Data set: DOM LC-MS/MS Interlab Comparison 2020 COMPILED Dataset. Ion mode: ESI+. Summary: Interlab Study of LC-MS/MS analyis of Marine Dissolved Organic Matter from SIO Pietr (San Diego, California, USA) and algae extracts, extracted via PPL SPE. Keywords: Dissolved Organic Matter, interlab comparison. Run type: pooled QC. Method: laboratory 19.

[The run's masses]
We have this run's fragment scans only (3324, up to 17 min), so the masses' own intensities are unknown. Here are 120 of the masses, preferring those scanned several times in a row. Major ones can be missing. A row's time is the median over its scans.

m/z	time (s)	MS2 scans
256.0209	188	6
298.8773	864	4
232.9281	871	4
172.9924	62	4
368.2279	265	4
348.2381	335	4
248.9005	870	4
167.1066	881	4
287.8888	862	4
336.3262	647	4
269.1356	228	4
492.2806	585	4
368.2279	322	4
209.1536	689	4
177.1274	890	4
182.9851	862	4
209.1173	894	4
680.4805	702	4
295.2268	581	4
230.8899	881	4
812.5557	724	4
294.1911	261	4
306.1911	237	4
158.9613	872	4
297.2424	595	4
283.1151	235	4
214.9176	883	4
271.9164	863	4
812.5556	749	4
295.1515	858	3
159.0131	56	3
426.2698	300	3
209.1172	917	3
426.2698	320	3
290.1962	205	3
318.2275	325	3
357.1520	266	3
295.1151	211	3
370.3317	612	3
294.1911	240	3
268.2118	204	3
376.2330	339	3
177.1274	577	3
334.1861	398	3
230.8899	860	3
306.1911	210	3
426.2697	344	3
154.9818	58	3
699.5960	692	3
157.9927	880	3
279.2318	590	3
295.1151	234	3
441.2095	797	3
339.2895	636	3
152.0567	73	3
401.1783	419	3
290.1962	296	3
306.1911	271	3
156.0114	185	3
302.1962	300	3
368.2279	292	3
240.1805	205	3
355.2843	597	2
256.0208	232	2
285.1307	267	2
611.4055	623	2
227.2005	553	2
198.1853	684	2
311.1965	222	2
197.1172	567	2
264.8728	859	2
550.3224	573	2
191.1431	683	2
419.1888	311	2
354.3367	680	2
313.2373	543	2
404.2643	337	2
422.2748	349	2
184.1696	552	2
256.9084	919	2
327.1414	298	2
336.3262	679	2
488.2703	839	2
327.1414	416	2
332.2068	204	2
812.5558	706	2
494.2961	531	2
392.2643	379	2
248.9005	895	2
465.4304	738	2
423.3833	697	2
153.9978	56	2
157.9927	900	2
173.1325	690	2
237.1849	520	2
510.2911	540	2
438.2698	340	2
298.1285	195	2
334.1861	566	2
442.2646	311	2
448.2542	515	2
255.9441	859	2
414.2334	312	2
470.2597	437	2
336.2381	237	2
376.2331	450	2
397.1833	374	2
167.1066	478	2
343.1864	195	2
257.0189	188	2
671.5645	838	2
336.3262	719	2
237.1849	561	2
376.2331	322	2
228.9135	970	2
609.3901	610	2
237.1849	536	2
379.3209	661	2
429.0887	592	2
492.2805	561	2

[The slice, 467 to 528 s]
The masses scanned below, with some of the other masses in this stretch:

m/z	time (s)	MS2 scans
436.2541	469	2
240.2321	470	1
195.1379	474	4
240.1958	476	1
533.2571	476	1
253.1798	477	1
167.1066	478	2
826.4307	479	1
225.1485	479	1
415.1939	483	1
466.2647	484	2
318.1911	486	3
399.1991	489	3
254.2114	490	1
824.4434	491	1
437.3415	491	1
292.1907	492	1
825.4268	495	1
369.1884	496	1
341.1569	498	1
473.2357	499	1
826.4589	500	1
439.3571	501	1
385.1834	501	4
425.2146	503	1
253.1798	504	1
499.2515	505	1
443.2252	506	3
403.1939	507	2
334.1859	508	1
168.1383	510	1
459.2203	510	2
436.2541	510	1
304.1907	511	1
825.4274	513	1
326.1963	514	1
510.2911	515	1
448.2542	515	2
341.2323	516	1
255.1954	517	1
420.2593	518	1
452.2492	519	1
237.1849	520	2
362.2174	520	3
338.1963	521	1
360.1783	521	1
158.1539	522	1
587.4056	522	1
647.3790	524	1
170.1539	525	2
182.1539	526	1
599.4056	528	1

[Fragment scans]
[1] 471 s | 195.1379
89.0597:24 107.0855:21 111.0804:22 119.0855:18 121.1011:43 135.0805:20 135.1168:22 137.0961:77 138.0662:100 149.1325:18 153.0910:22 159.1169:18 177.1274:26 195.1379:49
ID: C12H19O2+; most likely C12H18O2 as [M+H]+. No structure assigned.
Assigned peaks:
- 195.1379 = precursor
- 177.1274 = C12H17O+ (loss of H2O)
- 159.1169 = C12H15+ (loss of 2 H2O)
- 153.0910 = C9H13O2+ (loss of C3H6)
- 149.1325 = C11H17+ (loss of CH2O2)
- 135.1168 = C10H15+ (loss of C2H4O2)
- 135.0805 = C9H11O+ (loss of C3H8O)
- 119.0855 = C9H11+ (loss of C3H8O2)
- 111.0804 = C7H11O+ (loss of C5H8O)
- 107.0855 = C8H11+ (loss of C4H8O2)

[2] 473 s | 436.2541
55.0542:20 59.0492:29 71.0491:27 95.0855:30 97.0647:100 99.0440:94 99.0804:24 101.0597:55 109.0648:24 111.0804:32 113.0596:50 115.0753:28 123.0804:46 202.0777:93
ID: C20H38NO9+; most likely C20H34O9 as [M+NH4]+. No structure assigned.
Assigned peaks:
- 115.0753 = C6H11O2+
- 113.0596 = C6H9O2+
- 111.0804 = C7H11O+
- 109.0648 = C7H9O+
- 101.0597 = C5H9O2+
- 99.0804 = C6H11O+
- 99.0440 = C5H7O2+
- 97.0647 = C6H9O+
- 95.0855 = C7H11+
- 71.0491 = C4H7O+
- 59.0492 = C3H7O+
- 55.0542 = C4H7+

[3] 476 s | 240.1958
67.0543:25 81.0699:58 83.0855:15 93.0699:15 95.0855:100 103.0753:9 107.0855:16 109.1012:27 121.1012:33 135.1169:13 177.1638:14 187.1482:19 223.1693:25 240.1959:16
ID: Ion formula C14H26NO2+; adduct and structure open.
Assigned peaks:
- 240.1959 = precursor
- 223.1693 = C14H23O2+ (loss of NH3)
- 187.1482 = C14H19+ (loss of 2 H2O + NH3)
- 177.1638 = C13H21+ (loss of CH5NO2)
- 135.1169 = C10H15+ (loss of C4H11NO2)
- 109.1012 = C8H13+ (loss of C6H13NO2)
- 107.0855 = C8H11+ (loss of C6H15NO2)
- 103.0753 = C5H11O2+ (loss of C9H15N)
- 95.0855 = C7H11+ (loss of C7H15NO2)
- 93.0699 = C7H9+ (loss of C7H17NO2)
- 83.0855 = C6H11+ (loss of C8H15NO2)
- 81.0699 = C6H9+ (loss of C8H17NO2)
- 67.0543 = C5H7+ (loss of C9H19NO2)

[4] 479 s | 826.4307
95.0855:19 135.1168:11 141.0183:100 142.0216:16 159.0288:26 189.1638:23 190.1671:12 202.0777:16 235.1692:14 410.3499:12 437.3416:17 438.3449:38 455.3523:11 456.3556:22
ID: Ion formula probably C42H65O16+. What was isolated is the M+1 isotope of that ion.

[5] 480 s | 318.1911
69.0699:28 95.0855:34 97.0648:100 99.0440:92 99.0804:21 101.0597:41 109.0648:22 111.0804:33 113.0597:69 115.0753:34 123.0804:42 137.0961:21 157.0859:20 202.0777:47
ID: C15H28NO6+; most likely C15H24O6 as [M+NH4]+. No structure assigned.
Assigned peaks:
- 157.0859 = C8H13O3+ (loss of C7H15NO3)
- 115.0753 = C6H11O2+
- 113.0597 = C6H9O2+
- 111.0804 = C7H11O+
- 109.0648 = C7H9O+
- 101.0597 = C5H9O2+
- 99.0804 = C6H11O+
- 99.0440 = C5H7O2+
- 97.0648 = C6H9O+
- 95.0855 = C7H11+
- 69.0699 = C5H9+

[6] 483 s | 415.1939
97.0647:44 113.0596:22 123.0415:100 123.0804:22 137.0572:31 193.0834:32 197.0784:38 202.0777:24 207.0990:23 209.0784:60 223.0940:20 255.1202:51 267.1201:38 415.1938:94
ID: C18H32NaO9+; most likely C18H32O9 as [M+Na]+. No structure assigned.
Assigned peaks:
- 415.1938 = precursor
- 267.1201 = C12H20NaO5+ (loss of C6H12O4)
- 255.1202 = C11H20NaO5+ (loss of C7H12O4)
- 223.0940 = C10H16NaO4+ (loss of C8H16O5)
- 209.0784 = C9H14NaO4+
- 207.0990 = C10H16NaO3+
- 197.0784 = C8H14NaO4+
- 193.0834 = C9H14NaO3+
- 137.0572 = C6H10NaO2+
- 113.0596 = C6H9O2+
- 97.0647 = C6H9O+

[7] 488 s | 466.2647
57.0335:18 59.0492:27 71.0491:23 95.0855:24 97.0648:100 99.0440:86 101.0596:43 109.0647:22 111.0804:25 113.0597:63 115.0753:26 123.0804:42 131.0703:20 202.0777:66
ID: C21H40NO10+; most likely C21H36O10 as [M+NH4]+. No structure assigned.
Assigned peaks:
- 131.0703 = C6H11O3+
- 115.0753 = C6H11O2+
- 113.0597 = C6H9O2+
- 111.0804 = C7H11O+
- 109.0647 = C7H9O+
- 101.0596 = C5H9O2+
- 99.0440 = C5H7O2+
- 97.0648 = C6H9O+
- 95.0855 = C7H11+
- 71.0491 = C4H7O+
- 59.0492 = C3H7O+
- 57.0335 = C3H5O+

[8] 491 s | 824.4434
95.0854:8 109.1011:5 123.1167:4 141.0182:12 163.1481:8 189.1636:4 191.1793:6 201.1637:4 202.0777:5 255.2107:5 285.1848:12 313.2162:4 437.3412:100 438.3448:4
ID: [M+NH4]+ of C42H62O15; a weak lead is Licorice saponin C2, CC1(C(=O)O)CCC2(C)CCC3(C)C(=C2C1)C=CC1C2(C)CCC(OC4OC(C(=O)O)C(O)C(O)C4OC4OC(C(=O)O)C(O)C(O)C4O)C(C)(C)C2CCC13C or something close to it.
Possible structures for C42H62O15 [M+NH4]+ (probability):
- Licorice saponin C2, CC1(C(=O)O)CCC2(C)CCC3(C)C(=C2C1)C=CC1C2(C)CCC(OC4OC(C(=O)O)C(O)C(O)C4OC4OC(C(=O)O)C(O)C(O)C4O)C(C)(C)C2CCC13C 0.16
- CC1(CO)CC2=C3C=CC4C5(C)CCC(OC6OC(C(=O)O)C(O)C(O)C6OC6OC(C(=O)O)C(O)C(O)C6O)C(C)(C)C5CCC4(C)C3(C)CCC2(C)CC1=O 0.04
- CC1(C(=O)O)CCC2(C)CCC3(C)C(=C2C1)C=CC1C2(C)CC(OC4OC(C(=O)O)C(O)C(O)C4OC4OC(C(=O)O)C(O)C(O)C4O)CC(C)(C)C2CCC13C 0.04
- Uralsaponin W, CC1(C=O)CCC2(C)CCC3(C)C(=CC(=O)C4C5(C)CCC(OC6OC(C(=O)O)C(O)C(O)C6OC6OC(C(=O)O)C(O)C(O)C6O)C(C)(C)C5CCC43C)C2C1 0.03
- other 0.73
Assigned peaks:
- 437.3412 = C30H45O2+
- 285.1848 = C19H25O2+
- 255.2107 = C19H27+
- 201.1637 = C15H21+
- 191.1793 = C14H23+
- 189.1636 = C14H21+
- 163.1481 = C12H19+
- 141.0182 = C6H5O4+
- 109.1011 = C8H13+
- 95.0854 = C7H11+

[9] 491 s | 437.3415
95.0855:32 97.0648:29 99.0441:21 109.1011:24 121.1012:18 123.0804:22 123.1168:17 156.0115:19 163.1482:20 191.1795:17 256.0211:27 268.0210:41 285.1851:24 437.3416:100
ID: Ion formula probably C30H45O2+.
Assigned peaks:
- 437.3416 = precursor
- 285.1851 = C19H25O2+ (loss of C11H20)
- 191.1795 = C14H23+
- 163.1482 = C12H19+
- 109.1011 = C8H13+
- 99.0441 = C5H7O2+
- 97.0648 = C6H9O+
- 95.0855 = C7H11+

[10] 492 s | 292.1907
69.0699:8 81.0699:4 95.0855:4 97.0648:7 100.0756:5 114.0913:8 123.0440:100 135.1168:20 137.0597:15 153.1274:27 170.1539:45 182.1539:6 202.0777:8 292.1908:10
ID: [M+H]+ of C17H25NO3; a weak lead is N-[(3,4-dihydroxyphenyl)methyl]-8-methylnon-6-enamide, CC(C)C=CCCCCC(=O)NCc1ccc(O)c(O)c1 or something close to it.
Possible structures for C17H25NO3 [M+H]+ (probability):
- N-[(3,4-dihydroxyphenyl)methyl]-8-methylnon-6-enamide, CC(C)C=CCCCCC(=O)NCc1ccc(O)c(O)c1 0.36
- other 0.64
Assigned peaks:
- 292.1908 = precursor
- 182.1539 = C11H20NO+ (loss of C6H6O2)
- 170.1539 = C10H20NO+ (loss of C7H6O2)
- 153.1274 = C10H17O+ (loss of C7H9NO2)
- 137.0597 = C8H9O2+ (loss of C9H17NO)
- 135.1168 = C10H15+ (loss of C7H11NO3)
- 114.0913 = C6H12NO+ (loss of C11H14O2)
- 100.0756 = C5H10NO+ (loss of C12H16O2)
- 97.0648 = C6H9O+ (loss of C11H17NO2)
- 95.0855 = C7H11+ (loss of C10H15NO3)
- 81.0699 = C6H9+
- 69.0699 = C5H9+

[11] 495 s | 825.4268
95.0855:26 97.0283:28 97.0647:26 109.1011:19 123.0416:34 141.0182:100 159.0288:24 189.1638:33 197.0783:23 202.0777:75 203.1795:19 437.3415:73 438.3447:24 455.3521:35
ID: C42H65O16+; most likely C42H64O16 as [M+H]+. No structure assigned.
Assigned peaks:
- 455.3521 = C30H47O3+
- 437.3415 = C30H45O2+
- 203.1795 = C15H23+
- 189.1638 = C14H21+
- 159.0288 = C6H7O5+
- 141.0182 = C6H5O4+
- 109.1011 = C8H13+
- 97.0647 = C6H9O+
- 97.0283 = C5H5O2+
- 95.0855 = C7H11+

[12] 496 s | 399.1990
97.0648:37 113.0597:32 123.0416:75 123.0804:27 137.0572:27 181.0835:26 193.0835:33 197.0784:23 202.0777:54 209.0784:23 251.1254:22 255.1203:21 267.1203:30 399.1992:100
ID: C18H32NaO8+; most likely C18H32O8 as [M+Na]+. No structure assigned.
Assigned peaks:
- 399.1992 = precursor
- 267.1203 = C12H20NaO5+ (loss of C6H12O3)
- 255.1203 = C11H20NaO5+ (loss of C7H12O3)
- 251.1254 = C12H20NaO4+ (loss of C6H12O4)
- 209.0784 = C9H14NaO4+ (loss of C9H18O4)
- 197.0784 = C8H14NaO4+
- 193.0835 = C9H14NaO3+
- 181.0835 = C8H14NaO3+
- 137.0572 = C6H10NaO2+
- 113.0597 = C6H9O2+
- 97.0648 = C6H9O+

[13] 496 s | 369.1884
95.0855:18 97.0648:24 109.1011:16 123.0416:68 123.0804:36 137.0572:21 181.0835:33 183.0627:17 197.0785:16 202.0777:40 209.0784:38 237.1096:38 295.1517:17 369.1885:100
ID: C17H30NaO7+; most likely C17H30O7 as [M+Na]+. No structure assigned. A better scan would help confirm this.
Assigned peaks:
- 369.1885 = precursor
- 295.1517 = C14H24NaO5+ (loss of C3H6O2)
- 237.1096 = C11H18NaO4+ (loss of C6H12O3)
- 209.0784 = C9H14NaO4+ (loss of C8H16O3)
- 197.0785 = C8H14NaO4+ (loss of C9H16O3)
- 183.0627 = C7H12NaO4+ (loss of C10H18O3)
- 181.0835 = C8H14NaO3+ (loss of C9H16O4)
- 137.0572 = C6H10NaO2+
- 109.1011 = C8H13+
- 97.0648 = C6H9O+
- 95.0855 = C7H11+

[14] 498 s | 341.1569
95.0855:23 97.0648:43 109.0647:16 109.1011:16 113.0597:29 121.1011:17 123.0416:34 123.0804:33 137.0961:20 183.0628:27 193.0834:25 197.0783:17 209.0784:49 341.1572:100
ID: C15H26NaO7+; most likely C15H26O7 as [M+Na]+. No structure assigned.
Assigned peaks:
- 341.1572 = precursor
- 209.0784 = C9H14NaO4+ (loss of C6H12O3)
- 197.0783 = C8H14NaO4+ (loss of C7H12O3)
- 193.0834 = C9H14NaO3+ (loss of C6H12O4)
- 183.0628 = C7H12NaO4+ (loss of C8H14O3)
- 113.0597 = C6H9O2+
- 109.1011 = C8H13+
- 109.0647 = C7H9O+
- 97.0648 = C6H9O+
- 95.0855 = C7H11+

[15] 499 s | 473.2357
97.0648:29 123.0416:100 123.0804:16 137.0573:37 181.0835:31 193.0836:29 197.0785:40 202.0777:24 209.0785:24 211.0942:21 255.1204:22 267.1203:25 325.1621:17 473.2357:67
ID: By mass alone: 97.0648 C6H9O+. Formula candidates: C21H38NaO10+, score 0.34.

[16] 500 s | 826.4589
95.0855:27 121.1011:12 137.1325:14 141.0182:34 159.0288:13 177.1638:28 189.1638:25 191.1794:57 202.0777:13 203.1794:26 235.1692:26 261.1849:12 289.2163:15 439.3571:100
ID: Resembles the [M+NH4]+ spectrum of Zingibroside R1 (CC1(C)CCC2(C(=O)O)CCC3(C)C(=CCC4C5(C)CCC(OC6OC(C(=O)O)C(O)C(O)C6OC6OC(CO)C(O)C(O)C6O)C(C)(C)C5CCC43C)C2C1, m/z 812.4791); the precursor differs by +O -H2. So [M+NH4]+ of C42H64O15. The formula is firmer than the structure.
Assigned peaks:
- 439.3571 = C30H47O2+
- 261.1849 = C17H25O2+
- 235.1692 = C15H23O2+
- 203.1794 = C15H23+
- 191.1794 = C14H23+
- 189.1638 = C14H21+
- 177.1638 = C13H21+
- 159.0288 = C6H7O5+
- 141.0182 = C6H5O4+
- 137.1325 = C10H17+
- 95.0855 = C7H11+

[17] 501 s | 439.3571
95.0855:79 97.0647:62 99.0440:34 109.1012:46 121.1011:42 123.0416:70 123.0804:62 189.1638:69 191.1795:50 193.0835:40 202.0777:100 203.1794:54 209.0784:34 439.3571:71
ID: Ion formula probably C30H47O2+.
Assigned peaks:
- 439.3571 = precursor
- 203.1794 = C15H23+
- 191.1795 = C14H23+
- 189.1638 = C14H21+
- 109.1012 = C8H13+
- 99.0440 = C5H7O2+
- 97.0647 = C6H9O+
- 95.0855 = C7H11+

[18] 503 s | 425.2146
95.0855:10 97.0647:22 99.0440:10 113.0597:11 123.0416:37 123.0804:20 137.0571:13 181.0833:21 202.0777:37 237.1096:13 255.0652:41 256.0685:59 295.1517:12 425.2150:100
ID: Ion formula probably C20H34NaO8+. The call may need more than this one scan.
Assigned peaks:
- 425.2150 = precursor
- 295.1517 = C14H24NaO5+ (loss of C6H10O3)
- 237.1096 = C11H18NaO4+ (loss of C9H16O4)
- 181.0833 = C8H14NaO3+
- 137.0571 = C6H10NaO2+
- 113.0597 = C6H9O2+
- 99.0440 = C5H7O2+
- 97.0647 = C6H9O+
- 95.0855 = C7H11+

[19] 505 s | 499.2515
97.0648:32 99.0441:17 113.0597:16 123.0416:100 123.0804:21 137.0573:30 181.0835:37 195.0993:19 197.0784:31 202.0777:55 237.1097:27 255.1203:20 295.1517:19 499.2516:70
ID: C23H40NaO10+; most likely C23H40O10 as [M+Na]+. No structure assigned.
Assigned peaks:
- 499.2516 = precursor
- 295.1517 = C14H24NaO5+
- 255.1203 = C11H20NaO5+
- 237.1097 = C11H18NaO4+
- 197.0784 = C8H14NaO4+
- 195.0993 = C9H16NaO3+
- 181.0835 = C8H14NaO3+
- 137.0573 = C6H10NaO2+
- 113.0597 = C6H9O2+
- 99.0441 = C5H7O2+
- 97.0648 = C6H9O+

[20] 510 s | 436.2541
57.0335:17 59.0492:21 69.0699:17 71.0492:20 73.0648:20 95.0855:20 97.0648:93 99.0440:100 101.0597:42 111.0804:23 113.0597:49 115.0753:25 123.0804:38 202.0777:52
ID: C20H38NO9+; most likely C20H34O9 as [M+NH4]+. No structure assigned.
Assigned peaks:
- 115.0753 = C6H11O2+
- 113.0597 = C6H9O2+
- 111.0804 = C7H11O+
- 101.0597 = C5H9O2+
- 99.0440 = C5H7O2+
- 97.0648 = C6H9O+
- 95.0855 = C7H11+
- 73.0648 = C4H9O+
- 71.0492 = C4H7O+
- 69.0699 = C5H9+
- 59.0492 = C3H7O+
- 57.0335 = C3H5O+

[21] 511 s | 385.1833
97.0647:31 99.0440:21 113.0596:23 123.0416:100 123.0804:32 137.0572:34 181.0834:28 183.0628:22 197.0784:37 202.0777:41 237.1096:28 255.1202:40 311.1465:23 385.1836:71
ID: Ion formula probably C17H30NaO8+.
Assigned peaks:
- 385.1836 = precursor
- 311.1465 = C14H24NaO6+ (loss of C3H6O2)
- 255.1202 = C11H20NaO5+ (loss of C6H10O3)
- 237.1096 = C11H18NaO4+ (loss of C6H12O4)
- 197.0784 = C8H14NaO4+ (loss of C9H16O4)
- 183.0628 = C7H12NaO4+
- 181.0834 = C8H14NaO3+
- 137.0572 = C6H10NaO2+
- 113.0596 = C6H9O2+
- 99.0440 = C5H7O2+
- 97.0647 = C6H9O+

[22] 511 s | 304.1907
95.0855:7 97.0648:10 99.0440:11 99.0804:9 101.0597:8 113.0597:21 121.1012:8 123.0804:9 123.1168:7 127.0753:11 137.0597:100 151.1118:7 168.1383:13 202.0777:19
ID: Ion formula probably C18H26NO3+.
Assigned peaks:
- 168.1383 = C10H18NO+ (loss of C8H8O2)
- 151.1118 = C10H15O+ (loss of C8H11NO2)
- 137.0597 = C8H9O2+ (loss of C10H17NO)
- 127.0753 = C7H11O2+ (loss of C11H15NO)
- 113.0597 = C6H9O2+ (loss of C12H17NO)
- 101.0597 = C5H9O2+
- 99.0804 = C6H11O+
- 99.0440 = C5H7O2+
- 97.0648 = C6H9O+
- 95.0855 = C7H11+

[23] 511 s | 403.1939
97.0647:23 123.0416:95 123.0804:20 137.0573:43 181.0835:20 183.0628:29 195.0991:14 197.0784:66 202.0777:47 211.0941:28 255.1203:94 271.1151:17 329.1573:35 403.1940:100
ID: Ion formula probably C17H32NaO9+.
Assigned peaks:
- 403.1940 = precursor
- 329.1573 = C14H26NaO7+ (loss of C3H6O2)
- 271.1151 = C11H20NaO6+ (loss of C6H12O3)
- 255.1203 = C11H20NaO5+ (loss of C6H12O4)
- 211.0941 = C9H16NaO4+ (loss of C8H16O5)
- 197.0784 = C8H14NaO4+
- 195.0991 = C9H16NaO3+
- 183.0628 = C7H12NaO4+
- 181.0835 = C8H14NaO3+
- 137.0573 = C6H10NaO2+
- 97.0647 = C6H9O+

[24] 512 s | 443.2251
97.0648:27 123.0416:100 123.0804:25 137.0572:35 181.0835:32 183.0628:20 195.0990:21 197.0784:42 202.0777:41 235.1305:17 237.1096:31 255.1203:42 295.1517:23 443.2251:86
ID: C20H36NaO9+; most likely C20H36O9 as [M+Na]+. No structure assigned.
Assigned peaks:
- 443.2251 = precursor
- 295.1517 = C14H24NaO5+ (loss of C6H12O4)
- 255.1203 = C11H20NaO5+ (loss of C9H16O4)
- 237.1096 = C11H18NaO4+
- 235.1305 = C12H20NaO3+
- 197.0784 = C8H14NaO4+
- 195.0990 = C9H16NaO3+
- 183.0628 = C7H12NaO4+
- 181.0835 = C8H14NaO3+
- 137.0572 = C6H10NaO2+
- 97.0648 = C6H9O+

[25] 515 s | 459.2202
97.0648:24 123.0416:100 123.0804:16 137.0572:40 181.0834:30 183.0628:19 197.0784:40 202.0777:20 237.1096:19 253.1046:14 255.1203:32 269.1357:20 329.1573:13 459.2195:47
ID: C20H36NaO10+; most likely C20H36O10 as [M+Na]+. No structure assigned.
Assigned peaks:
- 459.2195 = precursor
- 329.1573 = C14H26NaO7+ (loss of C6H10O3)
- 269.1357 = C12H22NaO5+ (loss of C8H14O5)
- 255.1203 = C11H20NaO5+
- 253.1046 = C11H18NaO5+
- 237.1096 = C11H18NaO4+
- 197.0784 = C8H14NaO4+
- 183.0628 = C7H12NaO4+
- 181.0834 = C8H14NaO3+
- 137.0572 = C6H10NaO2+
- 97.0648 = C6H9O+

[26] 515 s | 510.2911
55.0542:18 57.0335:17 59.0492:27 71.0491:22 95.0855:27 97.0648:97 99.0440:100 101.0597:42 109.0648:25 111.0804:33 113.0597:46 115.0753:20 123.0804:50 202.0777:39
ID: Formula candidates: C23H44NO11+, score 0.81. Top candidate: [M+NH4]+ of C23H40O11. Assuming C23H44NO11+: assigned ions: 115.0753 C6H11O2+, 113.0597 C6H9O2+, 111.0804 C7H11O+, 109.0648 C7H9O+, 101.0597 C5H9O2+, 99.0440 C5H7O2+, 97.0648 C6H9O+, 95.0855 C7H11+, 71.0491 C4H7O+, 59.0492 C3H7O+, 57.0335 C3H5O+, 55.0542 C4H7+.

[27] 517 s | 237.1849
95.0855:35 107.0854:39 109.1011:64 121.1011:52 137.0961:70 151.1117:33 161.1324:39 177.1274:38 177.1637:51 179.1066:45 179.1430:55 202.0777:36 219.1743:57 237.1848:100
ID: Ion formula C15H25O2+; adduct and structure open.
Assigned peaks:
- 237.1848 = precursor
- 219.1743 = C15H23O+ (loss of H2O)
- 179.1430 = C12H19O+ (loss of C3H6O)
- 179.1066 = C11H15O2+ (loss of C4H10)
- 177.1637 = C13H21+ (loss of C2H4O2)
- 177.1274 = C12H17O+ (loss of C3H8O)
- 161.1324 = C12H17+ (loss of C3H8O2)
- 151.1117 = C10H15O+ (loss of C5H10O)
- 109.1011 = C8H13+ (loss of C7H12O2)
- 107.0854 = C8H11+ (loss of C7H14O2)
- 95.0855 = C7H11+ (loss of C8H14O2)

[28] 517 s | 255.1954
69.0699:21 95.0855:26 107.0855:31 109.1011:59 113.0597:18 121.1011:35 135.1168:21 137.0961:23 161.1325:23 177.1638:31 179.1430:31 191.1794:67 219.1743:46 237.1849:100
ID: Ion formula C15H27O3+; adduct and structure open.
Assigned peaks:
- 237.1849 = C15H25O2+ (loss of H2O)
- 219.1743 = C15H23O+ (loss of 2 H2O)
- 191.1794 = C14H23+ (loss of CH2O2 + H2O)
- 179.1430 = C12H19O+ (loss of C3H8O2)
- 177.1638 = C13H21+ (loss of C2H6O3)
- 161.1325 = C12H17+
- 135.1168 = C10H15+ (loss of C5H12O3)
- 113.0597 = C6H9O2+ (loss of C9H18O)
- 109.1011 = C8H13+ (loss of C7H14O3)
- 107.0855 = C8H11+ (loss of C7H16O3)
- 95.0855 = C7H11+ (loss of C8H16O3)
- 69.0699 = C5H9+ (loss of C10H18O3)

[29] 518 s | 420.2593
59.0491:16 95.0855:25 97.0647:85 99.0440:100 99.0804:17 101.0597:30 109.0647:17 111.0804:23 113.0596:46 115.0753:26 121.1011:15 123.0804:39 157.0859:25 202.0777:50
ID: C20H38NO8+; most likely C20H34O8 as [M+NH4]+. No structure assigned.
Assigned peaks:
- 157.0859 = C8H13O3+
- 115.0753 = C6H11O2+
- 113.0596 = C6H9O2+
- 111.0804 = C7H11O+
- 109.0647 = C7H9O+
- 101.0597 = C5H9O2+
- 99.0804 = C6H11O+
- 99.0440 = C5H7O2+
- 97.0647 = C6H9O+
- 95.0855 = C7H11+
- 59.0491 = C3H7O+

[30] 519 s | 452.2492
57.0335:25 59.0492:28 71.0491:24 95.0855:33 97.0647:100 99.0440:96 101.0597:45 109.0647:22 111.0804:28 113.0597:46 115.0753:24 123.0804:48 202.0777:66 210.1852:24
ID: By mass alone: 115.0753 C6H11O2+, 113.0597 C6H9O2+, 111.0804 C7H11O+, 109.0647 C7H9O+, 101.0597 C5H9O2+, 99.0440 C5H7O2+, 97.0647 C6H9O+, 95.0855 C7H11+, 71.0491 C4H7O+, 59.0492 C3H7O+, 57.0335 C3H5O+.

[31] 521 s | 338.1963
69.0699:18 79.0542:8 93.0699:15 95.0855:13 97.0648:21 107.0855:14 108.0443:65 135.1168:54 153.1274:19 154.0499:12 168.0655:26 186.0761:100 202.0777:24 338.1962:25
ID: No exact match. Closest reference: a known compound, COC(=O)C(OC(=O)CCCCCCCCCO)c1ccccc1 ([M+H]+ 337.2010), shifted by +0.9952 (+N -CH). Likely C18H27NO5, observed as [M+H]+. The formula is firmer than the structure.
Assigned peaks:
- 338.1962 = precursor
- 168.0655 = C8H10NO3+ (loss of C10H18O2)
- 153.1274 = C10H17O+ (loss of C8H11NO4)
- 135.1168 = C10H15+
- 108.0443 = C6H6NO+
- 107.0855 = C8H11+
- 97.0648 = C6H9O+
- 95.0855 = C7H11+
- 93.0699 = C7H9+
- 79.0542 = C6H7+
- 69.0699 = C5H9+

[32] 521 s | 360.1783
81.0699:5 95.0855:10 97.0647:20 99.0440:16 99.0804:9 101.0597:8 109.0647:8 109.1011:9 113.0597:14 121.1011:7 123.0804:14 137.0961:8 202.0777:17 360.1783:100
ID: Appears at about the same time as scan 31, and together they fit one molecule, C18H27NO5, as [M+H]+ there and [M+Na]+ here. The ion is then C18H27NNaO5+.
Assigned peaks:
- 360.1783 = precursor
- 113.0597 = C6H9O2+
- 109.1011 = C8H13+
- 109.0647 = C7H9O+
- 101.0597 = C5H9O2+
- 99.0804 = C6H11O+
- 99.0440 = C5H7O2+
- 97.0647 = C6H9O+
- 95.0855 = C7H11+
- 81.0699 = C6H9+

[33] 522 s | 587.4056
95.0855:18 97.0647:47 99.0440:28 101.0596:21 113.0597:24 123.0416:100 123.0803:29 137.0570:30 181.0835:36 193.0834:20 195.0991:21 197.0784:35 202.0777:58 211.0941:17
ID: Ion formula C34H55N2O6+; adduct and structure open. A better scan would help confirm this.

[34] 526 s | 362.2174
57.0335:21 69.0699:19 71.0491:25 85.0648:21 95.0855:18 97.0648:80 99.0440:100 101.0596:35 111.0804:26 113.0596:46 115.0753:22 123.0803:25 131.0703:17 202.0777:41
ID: C17H32NO7+; most likely C17H28O7 as [M+NH4]+. No structure assigned.
Assigned peaks:
- 131.0703 = C6H11O3+
- 115.0753 = C6H11O2+
- 113.0596 = C6H9O2+
- 111.0804 = C7H11O+
- 101.0596 = C5H9O2+
- 99.0440 = C5H7O2+
- 97.0648 = C6H9O+
- 95.0855 = C7H11+
- 85.0648 = C5H9O+
- 71.0491 = C4H7O+
- 69.0699 = C5H9+
- 57.0335 = C3H5O+

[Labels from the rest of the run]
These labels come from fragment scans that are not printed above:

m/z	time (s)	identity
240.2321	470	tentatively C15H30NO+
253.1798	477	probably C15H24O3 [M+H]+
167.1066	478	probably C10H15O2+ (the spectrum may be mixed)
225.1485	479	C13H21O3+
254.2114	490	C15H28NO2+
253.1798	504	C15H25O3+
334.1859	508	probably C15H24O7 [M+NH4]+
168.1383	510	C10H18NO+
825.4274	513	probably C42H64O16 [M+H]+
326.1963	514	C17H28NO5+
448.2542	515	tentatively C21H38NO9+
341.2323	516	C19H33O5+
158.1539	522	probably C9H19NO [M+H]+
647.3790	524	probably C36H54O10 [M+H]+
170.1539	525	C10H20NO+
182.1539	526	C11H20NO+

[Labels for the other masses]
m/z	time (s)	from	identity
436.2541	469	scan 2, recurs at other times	probably C20H34O9 [M+NH4]+ (perhaps background, or a peak's tail)
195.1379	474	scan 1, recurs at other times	probably C12H18O2 [M+H]+ (perhaps background, or a peak's tail)
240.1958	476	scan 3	C14H26NO2+
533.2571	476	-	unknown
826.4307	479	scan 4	perhaps an isotope peak of C42H65O16+
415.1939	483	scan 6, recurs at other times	probably C18H32O9 [M+Na]+ (perhaps background, or a peak's tail)
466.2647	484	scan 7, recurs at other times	probably C21H36O10 [M+NH4]+ (perhaps background, or a peak's tail)
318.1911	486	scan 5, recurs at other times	probably C15H24O6 [M+NH4]+ (perhaps background, or a peak's tail)
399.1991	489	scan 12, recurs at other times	probably C18H32O8 [M+Na]+ (perhaps background, or a peak's tail)
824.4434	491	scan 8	tentatively Licorice saponin C2 or an isomer, C42H62O15 [M+NH4]+
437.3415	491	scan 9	tentatively C30H45O2+
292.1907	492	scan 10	tentatively N-[(3,4-dihydroxyphenyl)methyl]-8-methylnon-6-enamide or an isomer, C17H25NO3 [M+H]+
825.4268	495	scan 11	probably C42H64O16 [M+H]+
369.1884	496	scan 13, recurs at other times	probably C17H30O7 [M+Na]+ (perhaps background, or a peak's tail)
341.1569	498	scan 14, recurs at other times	probably C15H26O7 [M+Na]+ (perhaps background, or a peak's tail)
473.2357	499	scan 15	unknown
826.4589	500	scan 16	probably C42H64O15 [M+NH4]+
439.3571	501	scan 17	tentatively C30H47O2+
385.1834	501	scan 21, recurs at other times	tentatively C17H30NaO8+ (perhaps background, or a peak's tail)
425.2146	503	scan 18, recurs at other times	tentatively C20H34NaO8+ (perhaps background, or a peak's tail)
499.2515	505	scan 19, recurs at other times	probably C23H40O10 [M+Na]+ (perhaps background, or a peak's tail)
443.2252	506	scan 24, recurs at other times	probably C20H36O9 [M+Na]+ (perhaps background, or a peak's tail)
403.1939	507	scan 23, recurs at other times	tentatively C17H32NaO9+ (perhaps background, or a peak's tail)
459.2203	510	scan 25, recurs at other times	probably C20H36O10 [M+Na]+ (perhaps background, or a peak's tail)
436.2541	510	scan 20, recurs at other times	probably C20H34O9 [M+NH4]+ (perhaps background, or a peak's tail)
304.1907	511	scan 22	tentatively C18H26NO3+
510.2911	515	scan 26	unknown
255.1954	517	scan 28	C15H27O3+
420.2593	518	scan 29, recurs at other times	probably C20H34O8 [M+NH4]+ (perhaps background, or a peak's tail)
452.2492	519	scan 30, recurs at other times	unknown (perhaps background, or a peak's tail)
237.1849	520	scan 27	C15H25O2+
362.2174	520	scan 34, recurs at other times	probably C17H28O7 [M+NH4]+ (perhaps background, or a peak's tail)
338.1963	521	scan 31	probably C18H27NO5 [M+H]+
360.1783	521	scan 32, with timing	probably [M+Na]+ of the molecule that gives 338.1963 (C18H27NO5)
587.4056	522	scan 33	probably C34H55N2O6+
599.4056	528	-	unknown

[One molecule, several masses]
- At 521 s, 2 masses probably come from one molecule, C18H27NO5: 338.1963 [M+H]+ and 360.1783 [M+Na]+.